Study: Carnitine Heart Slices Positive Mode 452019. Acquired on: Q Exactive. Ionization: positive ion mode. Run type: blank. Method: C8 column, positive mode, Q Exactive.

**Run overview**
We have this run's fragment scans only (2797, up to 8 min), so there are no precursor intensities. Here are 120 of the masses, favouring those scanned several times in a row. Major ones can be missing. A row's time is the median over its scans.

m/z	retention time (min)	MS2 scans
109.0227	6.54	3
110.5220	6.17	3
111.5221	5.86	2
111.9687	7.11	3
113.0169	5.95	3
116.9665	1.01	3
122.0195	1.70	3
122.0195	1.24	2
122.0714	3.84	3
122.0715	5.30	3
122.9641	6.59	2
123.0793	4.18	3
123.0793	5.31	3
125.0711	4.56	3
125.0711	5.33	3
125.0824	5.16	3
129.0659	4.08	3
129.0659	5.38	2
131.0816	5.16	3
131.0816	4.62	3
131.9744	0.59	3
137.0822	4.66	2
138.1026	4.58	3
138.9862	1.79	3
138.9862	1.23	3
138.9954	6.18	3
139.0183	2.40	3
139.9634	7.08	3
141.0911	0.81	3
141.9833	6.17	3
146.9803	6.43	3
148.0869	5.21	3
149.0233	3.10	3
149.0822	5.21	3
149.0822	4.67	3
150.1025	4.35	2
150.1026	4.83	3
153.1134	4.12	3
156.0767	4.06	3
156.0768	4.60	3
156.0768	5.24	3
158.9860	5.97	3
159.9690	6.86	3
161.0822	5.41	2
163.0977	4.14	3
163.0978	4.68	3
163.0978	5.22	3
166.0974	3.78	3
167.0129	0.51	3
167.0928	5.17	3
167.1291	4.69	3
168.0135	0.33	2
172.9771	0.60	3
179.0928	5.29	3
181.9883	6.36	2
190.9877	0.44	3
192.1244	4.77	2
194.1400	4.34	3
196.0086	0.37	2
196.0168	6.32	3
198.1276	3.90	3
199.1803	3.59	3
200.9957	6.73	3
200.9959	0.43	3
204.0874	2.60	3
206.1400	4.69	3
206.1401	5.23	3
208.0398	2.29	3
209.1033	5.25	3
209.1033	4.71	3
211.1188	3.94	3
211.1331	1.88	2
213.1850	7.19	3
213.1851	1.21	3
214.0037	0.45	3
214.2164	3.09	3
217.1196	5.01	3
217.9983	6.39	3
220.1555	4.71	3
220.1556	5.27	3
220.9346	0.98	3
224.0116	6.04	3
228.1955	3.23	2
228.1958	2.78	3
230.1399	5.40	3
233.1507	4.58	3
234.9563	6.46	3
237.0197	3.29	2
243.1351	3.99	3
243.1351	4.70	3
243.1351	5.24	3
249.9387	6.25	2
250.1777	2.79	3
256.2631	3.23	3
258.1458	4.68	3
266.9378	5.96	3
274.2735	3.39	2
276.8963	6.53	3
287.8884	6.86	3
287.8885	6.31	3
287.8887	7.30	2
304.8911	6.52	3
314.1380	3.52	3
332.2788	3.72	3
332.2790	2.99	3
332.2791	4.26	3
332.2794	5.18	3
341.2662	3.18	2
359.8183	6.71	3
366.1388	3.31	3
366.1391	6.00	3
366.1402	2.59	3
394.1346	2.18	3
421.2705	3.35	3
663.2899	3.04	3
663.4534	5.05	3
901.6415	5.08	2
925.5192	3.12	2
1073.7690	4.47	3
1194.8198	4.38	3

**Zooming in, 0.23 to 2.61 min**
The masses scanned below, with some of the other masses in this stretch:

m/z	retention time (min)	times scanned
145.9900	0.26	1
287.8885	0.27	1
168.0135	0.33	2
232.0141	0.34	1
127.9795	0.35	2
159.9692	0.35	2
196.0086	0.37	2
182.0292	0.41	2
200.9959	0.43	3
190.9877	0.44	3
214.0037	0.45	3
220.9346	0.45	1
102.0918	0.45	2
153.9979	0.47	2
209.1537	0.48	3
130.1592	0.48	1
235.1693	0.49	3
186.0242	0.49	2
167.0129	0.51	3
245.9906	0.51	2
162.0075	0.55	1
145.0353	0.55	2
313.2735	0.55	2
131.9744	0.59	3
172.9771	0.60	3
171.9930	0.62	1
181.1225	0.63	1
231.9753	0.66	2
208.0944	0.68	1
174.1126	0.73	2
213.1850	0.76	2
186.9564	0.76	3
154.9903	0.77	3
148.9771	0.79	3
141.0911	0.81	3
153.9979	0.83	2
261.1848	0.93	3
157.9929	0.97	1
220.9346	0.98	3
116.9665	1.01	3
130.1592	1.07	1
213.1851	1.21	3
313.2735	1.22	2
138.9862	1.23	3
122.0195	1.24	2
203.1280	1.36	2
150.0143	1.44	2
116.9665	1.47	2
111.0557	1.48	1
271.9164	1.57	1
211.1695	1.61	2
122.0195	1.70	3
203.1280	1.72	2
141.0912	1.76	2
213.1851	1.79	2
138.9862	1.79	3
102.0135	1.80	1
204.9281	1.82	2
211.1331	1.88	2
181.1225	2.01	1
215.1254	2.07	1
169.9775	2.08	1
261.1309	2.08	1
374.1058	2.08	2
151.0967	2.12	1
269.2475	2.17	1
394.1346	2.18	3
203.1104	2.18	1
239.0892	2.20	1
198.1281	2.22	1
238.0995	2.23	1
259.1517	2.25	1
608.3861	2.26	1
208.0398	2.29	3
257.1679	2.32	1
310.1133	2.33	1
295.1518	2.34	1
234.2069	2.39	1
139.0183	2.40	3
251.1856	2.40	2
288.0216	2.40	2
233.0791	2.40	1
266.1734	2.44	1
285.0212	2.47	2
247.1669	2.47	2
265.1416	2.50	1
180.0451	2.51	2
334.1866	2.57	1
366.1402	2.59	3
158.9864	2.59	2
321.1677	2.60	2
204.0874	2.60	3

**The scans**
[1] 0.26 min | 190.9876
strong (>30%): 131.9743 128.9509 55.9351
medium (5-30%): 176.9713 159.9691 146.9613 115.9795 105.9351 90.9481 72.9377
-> Reads as inorganic or metal-containing ion.

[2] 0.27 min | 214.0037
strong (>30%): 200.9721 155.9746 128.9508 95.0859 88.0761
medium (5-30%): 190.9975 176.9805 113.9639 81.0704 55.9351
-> Not annotated.

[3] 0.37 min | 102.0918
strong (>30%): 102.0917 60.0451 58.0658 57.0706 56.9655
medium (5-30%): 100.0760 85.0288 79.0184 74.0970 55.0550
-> The ion is C5H12NO+.
Peak formulas, by exact mass: m/z 102.0917 C5H12NO+ (precursor) | m/z 74.0970 C4H12N+ loss of CO | m/z 60.0451 C2H6NO+ loss of C3H6 | m/z 58.0658 C3H8N+ loss of C2H4O | m/z 57.0706 C4H9+ loss of CH3NO | m/z 55.0550 C4H7+ loss of CH5NO

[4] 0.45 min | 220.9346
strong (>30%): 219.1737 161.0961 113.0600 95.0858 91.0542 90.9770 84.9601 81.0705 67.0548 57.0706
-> Unknown.

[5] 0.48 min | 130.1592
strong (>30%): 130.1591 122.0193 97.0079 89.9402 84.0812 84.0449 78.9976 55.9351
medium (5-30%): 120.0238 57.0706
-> Ion formula probably C8H20N+. Some main peaks are unassigned, so the spectrum may be mixed.

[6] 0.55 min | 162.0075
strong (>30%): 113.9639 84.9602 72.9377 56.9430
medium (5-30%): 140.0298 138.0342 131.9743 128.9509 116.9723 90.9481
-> Reads as inorganic or metal-containing ion.

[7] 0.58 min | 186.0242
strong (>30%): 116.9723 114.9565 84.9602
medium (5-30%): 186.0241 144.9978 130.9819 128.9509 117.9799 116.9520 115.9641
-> Reads as inorganic or metal-containing ion.

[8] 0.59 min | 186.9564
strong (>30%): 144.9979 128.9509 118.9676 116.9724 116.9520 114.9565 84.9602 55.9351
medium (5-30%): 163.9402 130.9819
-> Reads as inorganic or metal-containing ion.

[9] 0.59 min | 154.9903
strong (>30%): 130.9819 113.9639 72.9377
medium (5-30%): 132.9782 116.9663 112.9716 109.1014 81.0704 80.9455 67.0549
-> Reads as inorganic or metal-containing ion. A better scan would help confirm this.

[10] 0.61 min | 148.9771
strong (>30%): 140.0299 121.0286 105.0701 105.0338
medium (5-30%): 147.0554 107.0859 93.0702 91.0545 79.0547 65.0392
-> No confident match or formula.

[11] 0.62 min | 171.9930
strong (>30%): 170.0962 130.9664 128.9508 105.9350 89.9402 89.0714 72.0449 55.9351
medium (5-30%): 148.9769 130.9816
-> Reads as inorganic or metal-containing ion.

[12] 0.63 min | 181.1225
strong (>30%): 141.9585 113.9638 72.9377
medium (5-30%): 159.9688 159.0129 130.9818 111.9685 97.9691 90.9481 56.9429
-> Ion formula probably C11H17O2+. This spectrum alone may not be enough to confirm it. Some main peaks are unassigned, so the spectrum may be mixed.

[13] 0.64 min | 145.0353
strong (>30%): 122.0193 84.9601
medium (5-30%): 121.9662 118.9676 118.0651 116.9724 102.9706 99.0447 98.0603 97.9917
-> Not annotated.

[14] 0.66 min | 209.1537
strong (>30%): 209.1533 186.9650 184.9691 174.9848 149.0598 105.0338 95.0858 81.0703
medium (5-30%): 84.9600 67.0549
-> By mass alone: 95.0858 C7H11+, 81.0703 C6H9+, 67.0549 C5H7+.

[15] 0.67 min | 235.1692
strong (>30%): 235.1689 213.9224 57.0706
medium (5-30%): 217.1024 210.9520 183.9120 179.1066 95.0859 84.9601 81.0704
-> The ion is C15H23O2+. A better scan would help confirm this.
Ranked candidates for C15H22O2 [M+H]+: 0.42 Polygodial, CC1(C)CCCC2(C)C(C=O)C(C=O)=CCC12 | 0.04 Confertifolin, CC1(C)CCCC2(C)C3=C(CCC12)C(=O)OC3 | 0.54 other
Peak formulas, by exact mass: m/z 235.1689 C15H23O2+ (precursor) | m/z 179.1066 C11H15O2+ loss of C4H8 | m/z 95.0859 C7H11+ | m/z 81.0704 C6H9+ | m/z 57.0706 C4H9+

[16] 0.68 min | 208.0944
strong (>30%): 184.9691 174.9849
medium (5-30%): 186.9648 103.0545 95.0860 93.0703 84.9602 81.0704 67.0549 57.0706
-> By mass alone: 95.0860 C7H11+, 93.0703 C7H9+, 81.0704 C6H9+, 67.0549 C5H7+, 57.0706 C4H9+.

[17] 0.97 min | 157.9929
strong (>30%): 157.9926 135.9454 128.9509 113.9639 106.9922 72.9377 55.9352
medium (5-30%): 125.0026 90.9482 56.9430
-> Reads as inorganic or metal-containing ion.

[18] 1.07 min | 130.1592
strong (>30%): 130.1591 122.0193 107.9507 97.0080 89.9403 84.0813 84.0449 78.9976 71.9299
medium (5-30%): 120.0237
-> Ion formula probably C8H20N+. Some main peaks are unassigned, so the spectrum may be mixed.

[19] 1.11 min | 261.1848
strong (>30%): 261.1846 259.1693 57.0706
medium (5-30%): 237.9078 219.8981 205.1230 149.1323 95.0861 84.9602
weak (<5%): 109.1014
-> Ion C17H25O2+, likely [M+H]+ of C17H24O2; structure open.
Peak formulas, by exact mass: m/z 261.1846 C17H25O2+ (precursor) | m/z 205.1230 C13H17O2+ loss of C4H8 | m/z 149.1323 C11H17+ | m/z 109.1014 C8H13+ | m/z 95.0861 C7H11+ | m/z 57.0706 C4H9+

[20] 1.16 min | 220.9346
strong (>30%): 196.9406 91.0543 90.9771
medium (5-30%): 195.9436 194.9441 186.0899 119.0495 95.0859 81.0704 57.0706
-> No annotation.

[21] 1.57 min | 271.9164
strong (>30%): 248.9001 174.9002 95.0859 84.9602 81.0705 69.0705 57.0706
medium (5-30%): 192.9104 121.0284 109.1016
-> Reads as inorganic or metal-containing ion.

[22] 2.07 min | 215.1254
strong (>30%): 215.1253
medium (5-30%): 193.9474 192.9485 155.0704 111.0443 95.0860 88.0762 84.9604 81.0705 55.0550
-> Ion formula probably C9H20NaO4+. This spectrum alone may not be enough to confirm it.

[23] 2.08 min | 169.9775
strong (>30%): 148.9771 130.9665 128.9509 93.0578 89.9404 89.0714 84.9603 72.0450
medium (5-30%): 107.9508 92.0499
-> Reads as inorganic or metal-containing ion.

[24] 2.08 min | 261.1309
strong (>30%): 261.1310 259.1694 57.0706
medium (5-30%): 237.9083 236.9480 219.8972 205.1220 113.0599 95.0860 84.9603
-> Ion formula probably C10H22NaO6+. Another ion of the same compound would help confirm this.

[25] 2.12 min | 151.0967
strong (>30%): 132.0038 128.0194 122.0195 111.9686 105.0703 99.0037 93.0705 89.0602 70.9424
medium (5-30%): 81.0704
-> Ion formula probably C6H15O4+. Possibly formed in the source. Some main peaks are unassigned, so the spectrum may be mixed.

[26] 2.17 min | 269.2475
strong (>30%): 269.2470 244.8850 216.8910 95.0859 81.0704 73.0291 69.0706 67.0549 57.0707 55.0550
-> The ion is C17H33O2+.
Peak formulas, by exact mass: m/z 269.2470 C17H33O2+ (precursor) | m/z 95.0859 C7H11+ | m/z 81.0704 C6H9+ | m/z 73.0291 C3H5O2+ | m/z 69.0706 C5H9+ | m/z 67.0549 C5H7+ | m/z 57.0707 C4H9+ | m/z 55.0550 C4H7+

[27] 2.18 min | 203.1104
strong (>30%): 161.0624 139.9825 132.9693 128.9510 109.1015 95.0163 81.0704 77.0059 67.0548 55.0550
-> Ion formula probably C10H19O2S+. This spectrum alone may not be enough to confirm it.

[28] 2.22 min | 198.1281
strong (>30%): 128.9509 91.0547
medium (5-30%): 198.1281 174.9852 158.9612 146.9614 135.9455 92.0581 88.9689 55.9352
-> The ion is C14H16N+. Some main peaks are unassigned, so the spectrum may be mixed.

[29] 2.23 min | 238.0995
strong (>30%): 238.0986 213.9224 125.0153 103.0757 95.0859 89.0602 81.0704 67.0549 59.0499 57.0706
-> Tentatively Ketamine, CNC1(c2ccccc2Cl)CCCCC1=O or a related isomer (C13H16ClNO, [M+H]+). This spectrum alone may not be enough to confirm it.
Ranked candidates for C13H16ClNO [M+H]+: 0.41 Ketamine, CNC1(c2ccccc2Cl)CCCCC1=O | 0.06 1-(2-chlorophenyl)-2-methyliminocyclohexan-1-ol, CN=C1CCCCC1(O)c1ccccc1Cl | 0.53 other
Peak formulas, by exact mass: m/z 238.0986 C13H17ClNO+ (precursor) | m/z 125.0153 C7H6Cl+ | m/z 95.0859 C7H11+ | m/z 81.0704 C6H9+ | m/z 67.0549 C5H7+ | m/z 59.0499 C3H7O+ | m/z 57.0706 C4H9+

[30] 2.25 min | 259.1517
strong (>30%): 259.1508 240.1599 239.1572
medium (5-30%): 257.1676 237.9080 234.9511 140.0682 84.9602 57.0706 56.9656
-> By mass alone: 57.0706 C4H9+.

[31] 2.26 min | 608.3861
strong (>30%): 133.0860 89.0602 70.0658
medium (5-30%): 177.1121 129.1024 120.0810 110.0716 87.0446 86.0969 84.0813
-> The ion is C26H58NO14+.
Peak formulas, by exact mass: m/z 177.1121 C8H17O4+ | m/z 133.0860 C6H13O3+ | m/z 89.0602 C4H9O2+ | m/z 87.0446 C4H7O2+

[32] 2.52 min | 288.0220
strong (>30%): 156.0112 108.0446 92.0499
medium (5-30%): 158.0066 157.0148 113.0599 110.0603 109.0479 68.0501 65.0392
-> By mass alone: 108.0446 C6H6NO+, 68.0501 C4H6N+, 65.0392 C5H5+.

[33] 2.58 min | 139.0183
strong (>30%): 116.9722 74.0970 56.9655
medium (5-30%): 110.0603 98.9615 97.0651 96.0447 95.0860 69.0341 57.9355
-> Not annotated.

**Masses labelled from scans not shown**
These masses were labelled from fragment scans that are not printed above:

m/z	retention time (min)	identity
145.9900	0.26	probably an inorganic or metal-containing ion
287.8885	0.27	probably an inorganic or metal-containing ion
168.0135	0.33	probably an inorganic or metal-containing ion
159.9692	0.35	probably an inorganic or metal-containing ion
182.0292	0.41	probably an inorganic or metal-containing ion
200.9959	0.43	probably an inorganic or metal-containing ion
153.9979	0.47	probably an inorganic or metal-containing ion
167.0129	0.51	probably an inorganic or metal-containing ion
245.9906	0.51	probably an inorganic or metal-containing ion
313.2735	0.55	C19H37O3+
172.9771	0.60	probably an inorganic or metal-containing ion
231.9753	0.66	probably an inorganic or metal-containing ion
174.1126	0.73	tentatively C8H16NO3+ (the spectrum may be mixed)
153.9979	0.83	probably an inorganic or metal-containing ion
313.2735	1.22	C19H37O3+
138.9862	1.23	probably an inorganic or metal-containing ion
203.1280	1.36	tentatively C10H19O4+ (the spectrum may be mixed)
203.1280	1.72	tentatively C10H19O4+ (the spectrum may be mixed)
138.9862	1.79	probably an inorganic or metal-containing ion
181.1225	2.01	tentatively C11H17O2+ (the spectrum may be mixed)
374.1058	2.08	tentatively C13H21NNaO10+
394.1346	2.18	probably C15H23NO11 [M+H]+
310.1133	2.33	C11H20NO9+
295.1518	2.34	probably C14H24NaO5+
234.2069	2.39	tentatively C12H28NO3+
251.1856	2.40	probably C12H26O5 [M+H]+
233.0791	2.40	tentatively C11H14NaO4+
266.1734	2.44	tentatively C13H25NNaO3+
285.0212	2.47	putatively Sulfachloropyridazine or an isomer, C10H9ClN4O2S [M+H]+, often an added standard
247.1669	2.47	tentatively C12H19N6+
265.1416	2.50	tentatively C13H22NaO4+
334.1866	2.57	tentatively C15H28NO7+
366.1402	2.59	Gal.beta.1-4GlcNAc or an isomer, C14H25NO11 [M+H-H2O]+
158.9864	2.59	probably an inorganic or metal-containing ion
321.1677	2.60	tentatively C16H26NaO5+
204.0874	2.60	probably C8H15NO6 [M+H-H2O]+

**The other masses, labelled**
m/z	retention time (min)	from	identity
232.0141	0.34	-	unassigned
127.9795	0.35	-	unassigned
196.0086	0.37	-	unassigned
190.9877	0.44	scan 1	probably an inorganic or metal-containing ion
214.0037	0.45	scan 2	unassigned
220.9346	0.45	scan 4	unassigned
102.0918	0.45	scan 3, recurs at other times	C5H12NO+ (perhaps background, or a peak's tail)
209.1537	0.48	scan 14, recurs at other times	unassigned (perhaps background, or a peak's tail)
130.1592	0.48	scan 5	tentatively C8H20N+ (the spectrum may be mixed)
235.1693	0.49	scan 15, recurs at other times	probably C15H23O2+ (perhaps background, or a peak's tail)
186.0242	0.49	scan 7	probably an inorganic or metal-containing ion
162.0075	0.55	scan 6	probably an inorganic or metal-containing ion
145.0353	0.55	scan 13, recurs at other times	unassigned (perhaps background, or a peak's tail)
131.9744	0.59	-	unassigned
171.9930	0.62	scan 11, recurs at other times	probably an inorganic or metal-containing ion (perhaps background, or a peak's tail)
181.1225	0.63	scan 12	tentatively C11H17O2+ (the spectrum may be mixed)
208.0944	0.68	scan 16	unassigned
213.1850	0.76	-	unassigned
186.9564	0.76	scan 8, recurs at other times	probably an inorganic or metal-containing ion (perhaps background, or a peak's tail)
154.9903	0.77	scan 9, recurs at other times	probably an inorganic or metal-containing ion (perhaps background, or a peak's tail)
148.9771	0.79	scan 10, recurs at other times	unassigned (perhaps background, or a peak's tail)
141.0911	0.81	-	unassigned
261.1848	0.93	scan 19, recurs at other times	probably C17H24O2 [M+H]+ (perhaps background, or a peak's tail)
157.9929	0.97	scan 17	probably an inorganic or metal-containing ion
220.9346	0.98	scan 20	unassigned
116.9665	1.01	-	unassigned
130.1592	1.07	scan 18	tentatively C8H20N+ (the spectrum may be mixed)
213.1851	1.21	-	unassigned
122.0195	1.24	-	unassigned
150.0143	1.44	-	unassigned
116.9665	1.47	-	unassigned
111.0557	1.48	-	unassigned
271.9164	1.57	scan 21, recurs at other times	probably an inorganic or metal-containing ion (perhaps background, or a peak's tail)
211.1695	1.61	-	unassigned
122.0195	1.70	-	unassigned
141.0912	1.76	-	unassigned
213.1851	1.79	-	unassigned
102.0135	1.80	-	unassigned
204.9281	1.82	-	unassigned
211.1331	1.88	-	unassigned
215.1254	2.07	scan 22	tentatively C9H20NaO4+
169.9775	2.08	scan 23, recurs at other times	probably an inorganic or metal-containing ion (perhaps background, or a peak's tail)
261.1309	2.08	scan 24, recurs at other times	tentatively C10H22NaO6+ (perhaps background, or a peak's tail)
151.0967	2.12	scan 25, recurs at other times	tentatively C6H15O4+ (the spectrum may be mixed) (perhaps background, or a peak's tail)
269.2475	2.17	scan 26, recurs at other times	C17H33O2+ (perhaps background, or a peak's tail)
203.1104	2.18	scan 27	tentatively C10H19O2S+
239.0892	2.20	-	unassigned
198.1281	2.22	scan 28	probably C14H16N+ (the spectrum may be mixed)
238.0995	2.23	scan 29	tentatively Ketamine or an isomer, C13H16ClNO [M+H]+
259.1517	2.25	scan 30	unassigned
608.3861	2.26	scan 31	C26H58NO14+
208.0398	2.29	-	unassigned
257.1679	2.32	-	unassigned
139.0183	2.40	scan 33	unassigned
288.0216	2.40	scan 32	unassigned
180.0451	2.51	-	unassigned